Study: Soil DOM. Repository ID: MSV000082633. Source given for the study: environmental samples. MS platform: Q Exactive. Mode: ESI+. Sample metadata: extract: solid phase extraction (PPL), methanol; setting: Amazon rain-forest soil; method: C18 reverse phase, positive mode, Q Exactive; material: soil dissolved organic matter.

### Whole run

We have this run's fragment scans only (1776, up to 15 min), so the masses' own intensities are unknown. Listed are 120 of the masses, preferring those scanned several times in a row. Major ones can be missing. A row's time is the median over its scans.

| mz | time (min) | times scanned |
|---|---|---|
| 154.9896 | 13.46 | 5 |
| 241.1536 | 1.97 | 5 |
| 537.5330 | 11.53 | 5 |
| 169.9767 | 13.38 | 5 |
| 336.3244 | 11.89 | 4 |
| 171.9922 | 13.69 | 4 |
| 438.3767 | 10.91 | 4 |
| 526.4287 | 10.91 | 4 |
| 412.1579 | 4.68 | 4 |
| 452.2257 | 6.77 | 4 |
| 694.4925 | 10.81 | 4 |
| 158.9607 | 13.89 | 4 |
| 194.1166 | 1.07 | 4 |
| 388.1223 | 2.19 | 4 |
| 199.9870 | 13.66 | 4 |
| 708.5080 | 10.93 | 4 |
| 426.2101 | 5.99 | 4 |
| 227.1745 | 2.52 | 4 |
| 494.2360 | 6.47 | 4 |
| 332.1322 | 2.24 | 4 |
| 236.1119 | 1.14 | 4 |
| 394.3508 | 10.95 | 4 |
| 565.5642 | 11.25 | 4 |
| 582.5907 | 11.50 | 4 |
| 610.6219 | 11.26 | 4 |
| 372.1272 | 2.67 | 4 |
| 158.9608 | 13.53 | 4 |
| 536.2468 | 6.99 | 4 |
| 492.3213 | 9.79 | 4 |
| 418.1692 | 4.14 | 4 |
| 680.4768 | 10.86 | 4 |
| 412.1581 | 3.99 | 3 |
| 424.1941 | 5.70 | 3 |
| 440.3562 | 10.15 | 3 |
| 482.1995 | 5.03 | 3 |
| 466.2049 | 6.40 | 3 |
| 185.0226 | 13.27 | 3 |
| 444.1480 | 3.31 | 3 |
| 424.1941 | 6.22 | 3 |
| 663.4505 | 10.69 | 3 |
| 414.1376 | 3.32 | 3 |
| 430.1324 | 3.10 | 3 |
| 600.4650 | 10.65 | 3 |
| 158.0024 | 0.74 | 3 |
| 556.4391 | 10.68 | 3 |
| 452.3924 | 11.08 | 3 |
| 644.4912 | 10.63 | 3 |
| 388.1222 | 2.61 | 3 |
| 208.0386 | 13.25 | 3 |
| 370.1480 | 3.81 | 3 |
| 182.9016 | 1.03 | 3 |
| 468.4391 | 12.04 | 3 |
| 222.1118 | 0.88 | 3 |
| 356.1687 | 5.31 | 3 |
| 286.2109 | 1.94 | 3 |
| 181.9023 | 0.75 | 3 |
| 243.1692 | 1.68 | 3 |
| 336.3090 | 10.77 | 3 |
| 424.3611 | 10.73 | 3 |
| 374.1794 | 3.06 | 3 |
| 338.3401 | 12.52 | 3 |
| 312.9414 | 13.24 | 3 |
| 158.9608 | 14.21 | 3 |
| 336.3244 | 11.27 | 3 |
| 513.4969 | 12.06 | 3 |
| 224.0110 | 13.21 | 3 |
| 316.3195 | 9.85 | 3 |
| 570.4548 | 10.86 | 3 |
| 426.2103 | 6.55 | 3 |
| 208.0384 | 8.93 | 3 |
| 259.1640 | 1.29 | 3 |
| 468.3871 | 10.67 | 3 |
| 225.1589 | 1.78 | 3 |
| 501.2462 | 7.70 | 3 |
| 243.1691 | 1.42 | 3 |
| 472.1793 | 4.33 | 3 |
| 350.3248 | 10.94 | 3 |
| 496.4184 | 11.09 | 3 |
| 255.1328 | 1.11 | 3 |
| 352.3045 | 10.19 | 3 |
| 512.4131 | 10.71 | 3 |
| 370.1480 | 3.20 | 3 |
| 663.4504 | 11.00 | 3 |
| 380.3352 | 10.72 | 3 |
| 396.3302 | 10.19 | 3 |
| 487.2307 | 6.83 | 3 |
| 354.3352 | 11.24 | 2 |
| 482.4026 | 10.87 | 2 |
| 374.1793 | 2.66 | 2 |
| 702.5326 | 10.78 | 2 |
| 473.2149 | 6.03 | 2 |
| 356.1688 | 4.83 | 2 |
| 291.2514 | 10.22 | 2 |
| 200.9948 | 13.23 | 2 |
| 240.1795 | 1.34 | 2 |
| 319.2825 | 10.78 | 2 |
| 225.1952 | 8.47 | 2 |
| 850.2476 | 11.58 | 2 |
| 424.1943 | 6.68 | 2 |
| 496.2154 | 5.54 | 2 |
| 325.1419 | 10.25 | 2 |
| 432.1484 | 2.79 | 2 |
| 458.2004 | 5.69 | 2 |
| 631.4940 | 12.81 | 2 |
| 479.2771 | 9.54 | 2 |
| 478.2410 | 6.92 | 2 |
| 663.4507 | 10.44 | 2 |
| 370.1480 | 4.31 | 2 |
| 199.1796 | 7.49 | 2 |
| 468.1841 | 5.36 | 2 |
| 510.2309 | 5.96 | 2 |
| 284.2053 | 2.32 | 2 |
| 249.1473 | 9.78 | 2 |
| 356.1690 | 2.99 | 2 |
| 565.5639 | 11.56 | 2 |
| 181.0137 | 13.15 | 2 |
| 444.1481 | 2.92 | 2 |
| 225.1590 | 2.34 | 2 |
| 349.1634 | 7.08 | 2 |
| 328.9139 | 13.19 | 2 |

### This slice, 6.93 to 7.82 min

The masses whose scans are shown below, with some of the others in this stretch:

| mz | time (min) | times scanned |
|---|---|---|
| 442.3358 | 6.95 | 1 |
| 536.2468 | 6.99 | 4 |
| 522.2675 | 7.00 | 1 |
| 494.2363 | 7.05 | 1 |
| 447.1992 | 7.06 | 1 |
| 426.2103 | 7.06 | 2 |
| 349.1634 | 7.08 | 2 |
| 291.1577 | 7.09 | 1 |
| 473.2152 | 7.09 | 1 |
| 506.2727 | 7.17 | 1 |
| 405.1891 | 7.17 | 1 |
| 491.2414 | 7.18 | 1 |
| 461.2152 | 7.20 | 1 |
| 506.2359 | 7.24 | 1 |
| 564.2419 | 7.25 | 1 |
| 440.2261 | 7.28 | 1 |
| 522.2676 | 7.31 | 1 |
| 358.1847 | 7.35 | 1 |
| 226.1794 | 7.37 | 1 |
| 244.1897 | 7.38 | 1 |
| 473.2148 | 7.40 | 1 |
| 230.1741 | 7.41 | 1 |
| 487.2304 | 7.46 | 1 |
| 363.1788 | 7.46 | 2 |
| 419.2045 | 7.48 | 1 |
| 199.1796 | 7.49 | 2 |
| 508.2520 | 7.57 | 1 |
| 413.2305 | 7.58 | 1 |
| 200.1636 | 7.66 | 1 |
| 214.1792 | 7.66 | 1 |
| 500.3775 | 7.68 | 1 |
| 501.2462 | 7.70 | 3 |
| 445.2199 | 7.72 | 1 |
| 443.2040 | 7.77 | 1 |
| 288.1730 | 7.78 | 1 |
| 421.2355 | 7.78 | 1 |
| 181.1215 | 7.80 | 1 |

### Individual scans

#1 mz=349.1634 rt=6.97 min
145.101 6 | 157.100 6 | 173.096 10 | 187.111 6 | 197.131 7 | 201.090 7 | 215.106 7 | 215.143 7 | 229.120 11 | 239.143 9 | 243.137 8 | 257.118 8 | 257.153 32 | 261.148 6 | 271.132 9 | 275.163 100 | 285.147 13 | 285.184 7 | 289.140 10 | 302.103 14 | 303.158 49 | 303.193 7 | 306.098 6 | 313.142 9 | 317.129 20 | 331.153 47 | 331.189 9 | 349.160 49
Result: Ion formula C19H25O6+; adduct and structure open.
Peak formulas, by exact mass: 145.101: C11H13+; 157.100: C12H13+; 173.096: C12H13O+; 187.111: C13H15O+; 197.131: C15H17+; 201.090: C13H13O2+; 215.106: C14H15O2+; 215.143: C15H19O+; 229.120: C15H17O2+; 239.143: C17H19O+; 243.137: C16H19O2+; 257.153: C17H21O2+ loss of C2H4O4; 261.148: C16H21O3+ loss of C3H4O3; 271.132: C17H19O3+ loss of C2H6O3; 275.163: C17H23O3+ loss of C2H2O3; 285.147: C18H21O3+ loss of CH2O2 + H2O; 303.158: C18H23O4+ loss of CH2O2; 313.142: C19H21O4+ loss of 2 H2O; 331.153: C19H23O5+ loss of H2O; 349.160: C19H25O6+ (precursor)

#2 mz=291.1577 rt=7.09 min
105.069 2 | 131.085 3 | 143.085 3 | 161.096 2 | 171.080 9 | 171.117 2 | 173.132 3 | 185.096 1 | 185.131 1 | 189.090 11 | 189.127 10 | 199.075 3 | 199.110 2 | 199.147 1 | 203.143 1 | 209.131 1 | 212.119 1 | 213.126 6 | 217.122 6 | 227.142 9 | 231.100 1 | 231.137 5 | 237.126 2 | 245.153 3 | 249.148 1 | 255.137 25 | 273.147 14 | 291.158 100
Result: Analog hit: 14-Hydroxy-Parthenolide | C=C1C(=O)OC2C1CCC(CO)=CCCC1(C)OC21 | [M+H]+ | delta +26.0157 | +C2H2. 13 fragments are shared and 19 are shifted. Ion C17H23O4+, neutral C17H22O4. Probably C2H2 more (two carbons and a double bond); the site is not known. The formula is firmer than the structure.
Peak formulas, by exact mass: 105.069: C8H9+; 131.085: C10H11+; 143.085: C11H11+; 161.096: C11H13O+; 171.080: C12H11O+; 171.117: C13H15+; 173.132: C13H17+; 185.096: C13H13O+; 185.131: C14H17+; 189.090: C12H13O2+; 189.127: C13H17O+; 199.110: C14H15O+ loss of C3H8O3; 199.147: C15H19+ loss of C2H4O4; 209.131: C16H17+; 213.126: C15H17O+ loss of C2H6O3; 217.122: C14H17O2+ loss of C3H6O2; 227.142: C16H19O+ loss of CH2O2 + H2O; 231.137: C15H19O2+ loss of C2H4O2; 237.126: C17H17O+ loss of 3 H2O; 245.153: C16H21O2+ loss of CH2O2; 255.137: C17H19O2+ loss of 2 H2O; 273.147: C17H21O3+ loss of H2O; 291.158: C17H23O4+ (precursor)

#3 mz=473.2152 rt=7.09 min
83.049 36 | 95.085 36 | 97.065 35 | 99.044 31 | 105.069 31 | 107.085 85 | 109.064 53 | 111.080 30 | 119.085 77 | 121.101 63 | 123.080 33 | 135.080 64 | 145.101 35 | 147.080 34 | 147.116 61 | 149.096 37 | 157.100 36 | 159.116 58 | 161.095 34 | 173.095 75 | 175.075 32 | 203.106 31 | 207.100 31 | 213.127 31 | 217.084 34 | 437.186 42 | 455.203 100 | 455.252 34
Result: Tentative composition C26H33O8+.
Peak formulas, by exact mass: 83.049: C5H7O+; 95.085: C7H11+; 97.065: C6H9O+; 99.044: C5H7O2+; 105.069: C8H9+; 107.085: C8H11+; 109.064: C7H9O+; 111.080: C7H11O+; 119.085: C9H11+; 121.101: C9H13+; 123.080: C8H11O+; 135.080: C9H11O+; 145.101: C11H13+; 147.080: C10H11O+; 147.116: C11H15+; 149.096: C10H13O+; 157.100: C12H13+; 159.116: C12H15+; 161.095: C11H13O+; 173.095: C12H13O+; 175.075: C11H11O2+; 203.106: C13H15O2+; 207.100: C12H15O3+; 213.127: C15H17O+; 217.084: C13H13O3+; 455.203: C26H31O7+ loss of H2O

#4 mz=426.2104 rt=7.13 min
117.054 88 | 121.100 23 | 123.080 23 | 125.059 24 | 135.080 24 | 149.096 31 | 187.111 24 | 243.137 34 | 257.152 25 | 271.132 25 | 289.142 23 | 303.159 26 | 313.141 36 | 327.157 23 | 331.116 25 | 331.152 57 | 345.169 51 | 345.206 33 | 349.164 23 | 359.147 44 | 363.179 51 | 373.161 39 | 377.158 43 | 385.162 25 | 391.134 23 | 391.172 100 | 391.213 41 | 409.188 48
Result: C21H32NO8+; most likely C21H28O8 as [M+NH4]+. No structure assigned.
Peak formulas, by exact mass: 117.054: C5H9O3+; 121.100: C9H13+; 123.080: C8H11O+; 125.059: C7H9O2+; 135.080: C9H11O+; 149.096: C10H13O+; 187.111: C13H15O+; 243.137: C16H19O2+; 257.152: C17H21O2+; 289.142: C17H21O4+; 303.159: C18H23O4+; 313.141: C19H21O4+; 327.157: C20H23O4+; 331.116: C18H19O6+; 331.152: C19H23O5+; 345.169: C20H25O5+; 349.164: C19H25O6+ loss of C2H7NO2; 359.147: C20H23O6+; 363.179: C20H27O6+ loss of CH5NO2; 377.158: C20H25O7+; 391.172: C21H27O7+ loss of H2O + NH3

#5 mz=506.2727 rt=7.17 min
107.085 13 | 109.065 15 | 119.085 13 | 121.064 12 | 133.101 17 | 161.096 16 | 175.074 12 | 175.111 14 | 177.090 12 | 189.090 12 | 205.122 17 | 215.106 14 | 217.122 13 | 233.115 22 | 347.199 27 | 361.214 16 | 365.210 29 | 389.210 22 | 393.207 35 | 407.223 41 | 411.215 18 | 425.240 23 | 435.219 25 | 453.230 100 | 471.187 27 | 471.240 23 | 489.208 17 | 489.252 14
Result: Tentative composition C27H40NO8+.
Peak formulas, by exact mass: 107.085: C8H11+; 109.065: C7H9O+; 119.085: C9H11+; 121.064: C8H9O+; 133.101: C10H13+; 161.096: C11H13O+; 175.074: C11H11O2+; 175.111: C12H15O+; 177.090: C11H13O2+; 189.090: C12H13O2+; 205.122: C13H17O2+; 215.106: C14H15O2+; 217.122: C14H17O2+; 233.115: C14H17O3+; 347.199: C24H27O2+; 361.214: C25H29O2+; 365.210: C24H29O3+; 389.210: C26H29O3+; 411.215: C25H31O5+; 425.240: C22H35NO7+•

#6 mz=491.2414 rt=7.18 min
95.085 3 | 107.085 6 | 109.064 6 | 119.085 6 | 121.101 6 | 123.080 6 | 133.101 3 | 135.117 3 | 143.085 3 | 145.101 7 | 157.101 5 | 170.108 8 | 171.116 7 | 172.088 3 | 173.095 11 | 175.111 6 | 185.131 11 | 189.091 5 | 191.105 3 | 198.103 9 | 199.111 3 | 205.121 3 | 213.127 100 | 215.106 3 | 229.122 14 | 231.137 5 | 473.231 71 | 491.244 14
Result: Tentative composition C30H35O6+.
Peak formulas, by exact mass: 107.085: C8H11+; 109.064: C7H9O+; 119.085: C9H11+; 121.101: C9H13+; 123.080: C8H11O+; 145.101: C11H13+; 157.101: C12H13+; 171.116: C13H15+; 173.095: C12H13O+; 175.111: C12H15O+; 185.131: C14H17+; 189.091: C12H13O2+; 213.127: C15H17O+; 229.122: C15H17O2+; 231.137: C15H19O2+; 473.231: C30H33O5+ loss of H2O; 491.244: C30H35O6+ (precursor)

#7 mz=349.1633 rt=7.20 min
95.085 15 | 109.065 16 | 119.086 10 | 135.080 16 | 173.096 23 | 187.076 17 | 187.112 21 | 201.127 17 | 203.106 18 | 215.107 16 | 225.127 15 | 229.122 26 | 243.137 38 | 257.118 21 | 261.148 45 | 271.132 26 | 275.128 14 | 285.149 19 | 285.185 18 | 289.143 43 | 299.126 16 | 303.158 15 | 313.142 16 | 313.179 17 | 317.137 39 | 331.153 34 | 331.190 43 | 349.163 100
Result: Ion formula C19H25O6+; adduct and structure open.
Peak formulas, by exact mass: 95.085: C7H11+; 109.065: C7H9O+; 119.086: C9H11+; 135.080: C9H11O+; 173.096: C12H13O+; 187.112: C13H15O+; 201.127: C14H17O+; 203.106: C13H15O2+; 215.107: C14H15O2+; 225.127: C16H17O+; 229.122: C15H17O2+; 243.137: C16H19O2+; 261.148: C16H21O3+ loss of C3H4O3; 271.132: C17H19O3+ loss of C2H6O3; 289.143: C17H21O4+ loss of C2H4O2; 299.126: C18H19O4+; 303.158: C18H23O4+ loss of CH2O2; 313.142: C19H21O4+ loss of 2 H2O; 317.137: C18H21O5+ loss of CH4O; 331.153: C19H23O5+ loss of H2O; 349.163: C19H25O6+ (precursor)

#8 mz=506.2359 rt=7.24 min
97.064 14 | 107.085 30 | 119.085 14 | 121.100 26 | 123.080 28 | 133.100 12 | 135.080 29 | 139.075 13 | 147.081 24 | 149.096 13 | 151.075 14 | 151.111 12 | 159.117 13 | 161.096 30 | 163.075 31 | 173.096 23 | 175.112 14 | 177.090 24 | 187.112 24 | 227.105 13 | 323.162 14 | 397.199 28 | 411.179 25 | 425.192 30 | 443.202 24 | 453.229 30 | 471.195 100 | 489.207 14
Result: Tentative composition C26H36NO9+.
Peak formulas, by exact mass: 97.064: C6H9O+; 107.085: C8H11+; 119.085: C9H11+; 121.100: C9H13+; 123.080: C8H11O+; 133.100: C10H13+; 135.080: C9H11O+; 139.075: C8H11O2+; 147.081: C10H11O+; 149.096: C10H13O+; 151.075: C9H11O2+; 151.111: C10H15O+; 159.117: C12H15+; 161.096: C11H13O+; 163.075: C10H11O2+; 173.096: C12H13O+; 175.112: C12H15O+; 177.090: C11H13O2+; 187.112: C13H15O+; 227.105: C15H15O2+; 323.162: C21H23O3+; 397.199: C24H29O5+; 411.179: C24H27O6+

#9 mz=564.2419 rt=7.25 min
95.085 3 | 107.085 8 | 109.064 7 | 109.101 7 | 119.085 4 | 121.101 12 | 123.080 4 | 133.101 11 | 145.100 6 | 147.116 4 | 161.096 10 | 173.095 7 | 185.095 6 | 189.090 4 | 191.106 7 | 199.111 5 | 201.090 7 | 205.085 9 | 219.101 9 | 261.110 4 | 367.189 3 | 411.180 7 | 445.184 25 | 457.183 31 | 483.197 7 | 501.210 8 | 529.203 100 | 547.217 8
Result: C28H38NO11+; most likely C28H34O11 as [M+NH4]+. No structure assigned.
Ranked candidates for C28H34O11 [M+NH4]+: CC12CC3OC(=O)C1COC14OC5(C2C1=O)C(O)(CCC1C4CC(O)C2(O)CCCC(=O)C12C)C(=O)OC35C, p=0.10; CC1C(=O)OC2CC1(C)C1C(=O)C3(O)OC14C(O)(CCC1C3CC(O)C3(O)CC=CC(=O)C13C)C(=O)OC24C, p=0.05; CC1C(=O)OC2CC1(C)C1C(=O)C3(O)OC14C(O)(CCC1C3C(O)CC3(O)CC=CC(=O)C13C)C(=O)OC24C, p=0.03; not listed, p=0.82
Peak formulas, by exact mass: 107.085: C8H11+; 109.064: C7H9O+; 109.101: C8H13+; 121.101: C9H13+; 133.101: C10H13+; 145.100: C11H13+; 161.096: C11H13O+; 173.095: C12H13O+; 185.095: C13H13O+; 191.106: C12H15O2+; 199.111: C14H15O+; 201.090: C13H13O2+; 205.085: C12H13O3+; 219.101: C13H15O3+; 411.180: C24H27O6+; 445.184: C24H29O8+; 457.183: C25H29O8+; 483.197: C27H31O8+; 501.210: C27H33O9+ loss of CH5NO2; 529.203: C28H33O10+ loss of H2O + NH3; 547.217: C28H35O11+ loss of NH3

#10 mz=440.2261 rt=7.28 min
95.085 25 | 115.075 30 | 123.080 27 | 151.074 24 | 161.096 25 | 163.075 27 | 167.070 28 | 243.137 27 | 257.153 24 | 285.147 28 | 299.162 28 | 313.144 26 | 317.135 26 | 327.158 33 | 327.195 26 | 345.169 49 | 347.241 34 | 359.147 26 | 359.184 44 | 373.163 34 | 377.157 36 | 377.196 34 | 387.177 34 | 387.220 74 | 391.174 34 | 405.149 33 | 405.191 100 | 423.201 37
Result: C22H34NO8+; most likely C22H30O8 as [M+NH4]+. No structure assigned.
Ranked candidates for C22H30O8 [M+NH4]+: Picrasin F, COC1=CC(C)C2CC3OC(=O)CC4(O)C(C)(O)C5OCOC5C(C2(C)C1=O)C34C, p=0.26; not listed, p=0.74
Peak formulas, by exact mass: 95.085: C7H11+; 115.075: C6H11O2+; 123.080: C8H11O+; 151.074: C9H11O2+; 161.096: C11H13O+; 163.075: C10H11O2+; 167.070: C9H11O3+; 243.137: C16H19O2+; 257.153: C17H21O2+; 299.162: C19H23O3+; 327.158: C20H23O4+; 327.195: C21H27O3+; 345.169: C20H25O5+; 359.147: C20H23O6+; 359.184: C21H27O5+; 373.163: C21H25O6+; 377.157: C20H25O7+; 377.196: C21H29O6+ loss of CH5NO2; 391.174: C21H27O7+; 405.191: C22H29O7+ loss of H2O + NH3; 423.201: C22H31O8+ loss of NH3

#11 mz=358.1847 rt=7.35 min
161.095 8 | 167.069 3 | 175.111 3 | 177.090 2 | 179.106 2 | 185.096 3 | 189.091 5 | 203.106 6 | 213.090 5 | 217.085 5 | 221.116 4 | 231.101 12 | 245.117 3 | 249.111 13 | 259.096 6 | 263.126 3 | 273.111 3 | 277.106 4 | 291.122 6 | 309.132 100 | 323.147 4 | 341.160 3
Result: C17H28NO7+; most likely C17H24O7 as [M+NH4]+. No structure assigned.
Peak formulas, by exact mass: 161.095: C11H13O+; 189.091: C12H13O2+; 213.090: C14H13O2+; 231.101: C14H15O3+; 249.111: C14H17O4+; 259.096: C15H15O4+; 291.122: C16H19O5+; 309.132: C16H21O6+

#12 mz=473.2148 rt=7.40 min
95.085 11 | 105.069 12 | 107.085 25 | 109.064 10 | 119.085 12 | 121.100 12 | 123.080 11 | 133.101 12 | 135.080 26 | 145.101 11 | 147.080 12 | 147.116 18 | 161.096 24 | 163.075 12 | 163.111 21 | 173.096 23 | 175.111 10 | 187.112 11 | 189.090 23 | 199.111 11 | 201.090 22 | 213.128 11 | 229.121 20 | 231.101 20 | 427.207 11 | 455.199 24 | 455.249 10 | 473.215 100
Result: Ion formula C26H33O8+; adduct and structure open.
Peak formulas, by exact mass: 95.085: C7H11+; 105.069: C8H9+; 107.085: C8H11+; 109.064: C7H9O+; 119.085: C9H11+; 121.100: C9H13+; 123.080: C8H11O+; 133.101: C10H13+; 135.080: C9H11O+; 145.101: C11H13+; 147.080: C10H11O+; 147.116: C11H15+; 161.096: C11H13O+; 163.075: C10H11O2+; 163.111: C11H15O+; 173.096: C12H13O+; 175.111: C12H15O+; 187.112: C13H15O+; 189.090: C12H13O2+; 199.111: C14H15O+; 201.090: C13H13O2+; 229.121: C15H17O2+; 231.101: C14H15O3+; 473.215: C26H33O8+ (precursor)

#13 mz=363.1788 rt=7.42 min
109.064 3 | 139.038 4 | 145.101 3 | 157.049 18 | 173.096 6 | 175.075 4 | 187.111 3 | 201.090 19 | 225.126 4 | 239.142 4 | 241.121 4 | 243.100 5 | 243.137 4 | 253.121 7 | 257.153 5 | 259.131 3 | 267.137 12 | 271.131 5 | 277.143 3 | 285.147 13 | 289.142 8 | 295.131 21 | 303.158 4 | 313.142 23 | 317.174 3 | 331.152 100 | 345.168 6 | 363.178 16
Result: C20H27O6+; most likely C20H26O6 as [M+H]+. No structure assigned.
Peak formulas, by exact mass: 139.038: C7H7O3+; 157.049: C7H9O4+; 173.096: C12H13O+; 201.090: C13H13O2+; 243.100: C15H15O3+; 243.137: C16H19O2+; 253.121: C17H17O2+; 257.153: C17H21O2+; 267.137: C18H19O2+; 271.131: C17H19O3+ loss of C3H8O3; 285.147: C18H21O3+ loss of C2H6O3; 289.142: C17H21O4+ loss of C3H6O2; 295.131: C19H19O3+; 313.142: C19H21O4+; 331.152: C19H23O5+ loss of CH4O; 345.168: C20H25O5+ loss of H2O; 363.178: C20H27O6+ (precursor)

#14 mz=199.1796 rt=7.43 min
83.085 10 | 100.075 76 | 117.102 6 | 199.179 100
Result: C11H23N2O+; most likely C11H22N2O as [M+H]+. No structure assigned.
Ranked candidates for C11H22N2O [M+H]+: O=CNCCCCNC1CCCCC1 (in silico), p=0.07; N-[3-(cyclohexylamino)propyl]acetamide, CC(=O)NCCCNC1CCCCC1 (in silico), p=0.03; 5-(cyclohexylamino)pentanamide, NC(=O)CCCCNC1CCCCC1, p=0.03; not listed, p=0.87
Peak formulas, by exact mass: 83.085: C6H11+; 100.075: C5H10NO+ loss of C6H13N; 117.102: C5H13N2O+ loss of C6H10; 199.179: C11H23N2O+ (precursor)

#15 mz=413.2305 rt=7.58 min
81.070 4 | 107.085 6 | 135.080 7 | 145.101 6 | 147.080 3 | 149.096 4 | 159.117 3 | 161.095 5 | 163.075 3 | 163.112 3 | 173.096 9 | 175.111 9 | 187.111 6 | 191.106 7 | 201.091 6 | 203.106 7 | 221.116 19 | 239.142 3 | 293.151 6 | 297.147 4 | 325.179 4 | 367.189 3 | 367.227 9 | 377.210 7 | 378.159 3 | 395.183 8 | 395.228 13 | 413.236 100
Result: Losses from the precursor: 2 H2O to 377.210, C2H6O to 367.189. Fragments with one fitting formula: 163.112 C11H15O+, 159.117 C12H15+, 149.096 C10H13O+, 145.101 C11H13+, 135.080 C9H11O+, 107.085 C8H11+, 81.070 C6H9+.

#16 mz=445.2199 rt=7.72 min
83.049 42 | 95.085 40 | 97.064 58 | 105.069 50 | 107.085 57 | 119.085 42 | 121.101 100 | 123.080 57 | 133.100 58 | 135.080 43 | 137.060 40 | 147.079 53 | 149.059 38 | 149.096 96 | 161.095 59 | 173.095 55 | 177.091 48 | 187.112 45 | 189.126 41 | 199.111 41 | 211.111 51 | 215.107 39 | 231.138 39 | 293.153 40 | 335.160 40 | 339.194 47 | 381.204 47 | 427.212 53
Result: C25H33O7+; most likely C25H32O7 as [M+H]+. No structure assigned.
Peak formulas, by exact mass: 83.049: C5H7O+; 95.085: C7H11+; 97.064: C6H9O+; 105.069: C8H9+; 107.085: C8H11+; 119.085: C9H11+; 121.101: C9H13+; 123.080: C8H11O+; 133.100: C10H13+; 135.080: C9H11O+; 137.060: C8H9O2+; 147.079: C10H11O+; 149.059: C9H9O2+; 149.096: C10H13O+; 161.095: C11H13O+; 173.095: C12H13O+; 177.091: C11H13O2+; 189.126: C13H17O+; 199.111: C14H15O+; 211.111: C15H15O+; 215.107: C14H15O2+; 231.138: C15H19O2+; 293.153: C20H21O2+; 339.194: C22H27O3+; 381.204: C24H29O4+ loss of CH2O2 + H2O

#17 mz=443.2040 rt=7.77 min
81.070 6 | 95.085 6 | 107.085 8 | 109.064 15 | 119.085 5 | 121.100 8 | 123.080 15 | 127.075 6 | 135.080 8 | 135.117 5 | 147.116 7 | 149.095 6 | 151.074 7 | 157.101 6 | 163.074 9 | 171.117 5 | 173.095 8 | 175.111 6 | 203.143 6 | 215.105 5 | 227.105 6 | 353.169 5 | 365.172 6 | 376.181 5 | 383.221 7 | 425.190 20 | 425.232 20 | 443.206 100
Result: Tentative composition C25H31O7+.
Peak formulas, by exact mass: 81.070: C6H9+; 95.085: C7H11+; 107.085: C8H11+; 109.064: C7H9O+; 119.085: C9H11+; 121.100: C9H13+; 123.080: C8H11O+; 127.075: C7H11O2+; 135.080: C9H11O+; 135.117: C10H15+; 147.116: C11H15+; 149.095: C10H13O+; 151.074: C9H11O2+; 157.101: C12H13+; 163.074: C10H11O2+; 171.117: C13H15+; 173.095: C12H13O+; 175.111: C12H15O+; 203.143: C14H19O+; 215.105: C14H15O2+; 227.105: C15H15O2+; 365.172: C23H25O4+ loss of C2H6O3; 443.206: C25H31O7+ (precursor)

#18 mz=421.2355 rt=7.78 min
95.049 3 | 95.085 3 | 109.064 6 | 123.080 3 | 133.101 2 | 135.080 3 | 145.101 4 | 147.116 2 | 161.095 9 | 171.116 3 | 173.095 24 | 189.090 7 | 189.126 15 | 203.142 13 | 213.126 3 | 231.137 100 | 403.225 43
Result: Tentative composition C27H33O4+.
Peak formulas, by exact mass: 109.064: C7H9O+; 161.095: C11H13O+; 173.095: C12H13O+; 189.090: C12H13O2+; 189.126: C13H17O+; 203.142: C14H19O+; 231.137: C15H19O2+; 403.225: C27H31O3+ loss of H2O

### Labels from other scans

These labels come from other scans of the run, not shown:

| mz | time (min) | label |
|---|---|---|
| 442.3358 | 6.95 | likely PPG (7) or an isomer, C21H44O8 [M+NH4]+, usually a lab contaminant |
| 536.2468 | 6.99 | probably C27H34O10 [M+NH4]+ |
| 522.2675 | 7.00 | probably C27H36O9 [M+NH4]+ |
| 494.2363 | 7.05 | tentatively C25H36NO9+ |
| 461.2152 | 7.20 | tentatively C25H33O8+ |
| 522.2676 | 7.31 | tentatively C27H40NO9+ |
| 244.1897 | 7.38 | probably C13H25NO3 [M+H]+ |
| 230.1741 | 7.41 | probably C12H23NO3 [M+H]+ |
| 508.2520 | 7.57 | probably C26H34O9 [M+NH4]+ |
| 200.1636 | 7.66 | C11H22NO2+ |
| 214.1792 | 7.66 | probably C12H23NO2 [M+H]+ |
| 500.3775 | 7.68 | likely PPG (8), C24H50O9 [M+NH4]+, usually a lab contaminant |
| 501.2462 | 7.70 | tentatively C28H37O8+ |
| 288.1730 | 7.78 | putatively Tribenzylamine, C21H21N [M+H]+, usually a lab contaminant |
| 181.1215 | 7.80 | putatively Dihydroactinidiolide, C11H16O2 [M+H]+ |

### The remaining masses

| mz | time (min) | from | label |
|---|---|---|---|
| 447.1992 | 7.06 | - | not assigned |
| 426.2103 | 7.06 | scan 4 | probably C21H28O8 [M+NH4]+ |
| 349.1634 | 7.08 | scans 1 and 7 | C19H25O6+ |
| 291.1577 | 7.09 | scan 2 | probably C17H22O4 [M+H]+ |
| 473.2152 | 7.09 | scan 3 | tentatively C26H33O8+ |
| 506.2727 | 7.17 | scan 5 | tentatively C27H40NO8+ |
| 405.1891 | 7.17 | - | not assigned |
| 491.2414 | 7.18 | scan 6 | tentatively C30H35O6+ |
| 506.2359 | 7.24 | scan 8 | tentatively C26H36NO9+ |
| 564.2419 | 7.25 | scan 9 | probably C28H34O11 [M+NH4]+ |
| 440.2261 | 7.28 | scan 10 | probably C22H30O8 [M+NH4]+ |
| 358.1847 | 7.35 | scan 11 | probably C17H24O7 [M+NH4]+ |
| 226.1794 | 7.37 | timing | probably [M+H-H2O]+ of the molecule that gives 244.1897 (C13H25NO3) |
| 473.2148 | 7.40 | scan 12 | C26H33O8+ |
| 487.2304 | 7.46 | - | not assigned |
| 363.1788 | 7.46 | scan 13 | probably C20H26O6 [M+H]+ |
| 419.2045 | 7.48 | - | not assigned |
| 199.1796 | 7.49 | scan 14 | probably C11H22N2O [M+H]+ |
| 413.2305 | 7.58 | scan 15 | not assigned |
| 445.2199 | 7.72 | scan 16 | probably C25H32O7 [M+H]+ |
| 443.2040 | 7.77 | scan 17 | tentatively C25H31O7+ |
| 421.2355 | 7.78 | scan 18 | tentatively C27H33O4+ |

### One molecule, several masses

- At 7.38 min, 2 masses probably come from one molecule, C13H25NO3: 244.1897 [M+H]+ and 226.1794 [M+H-H2O]+.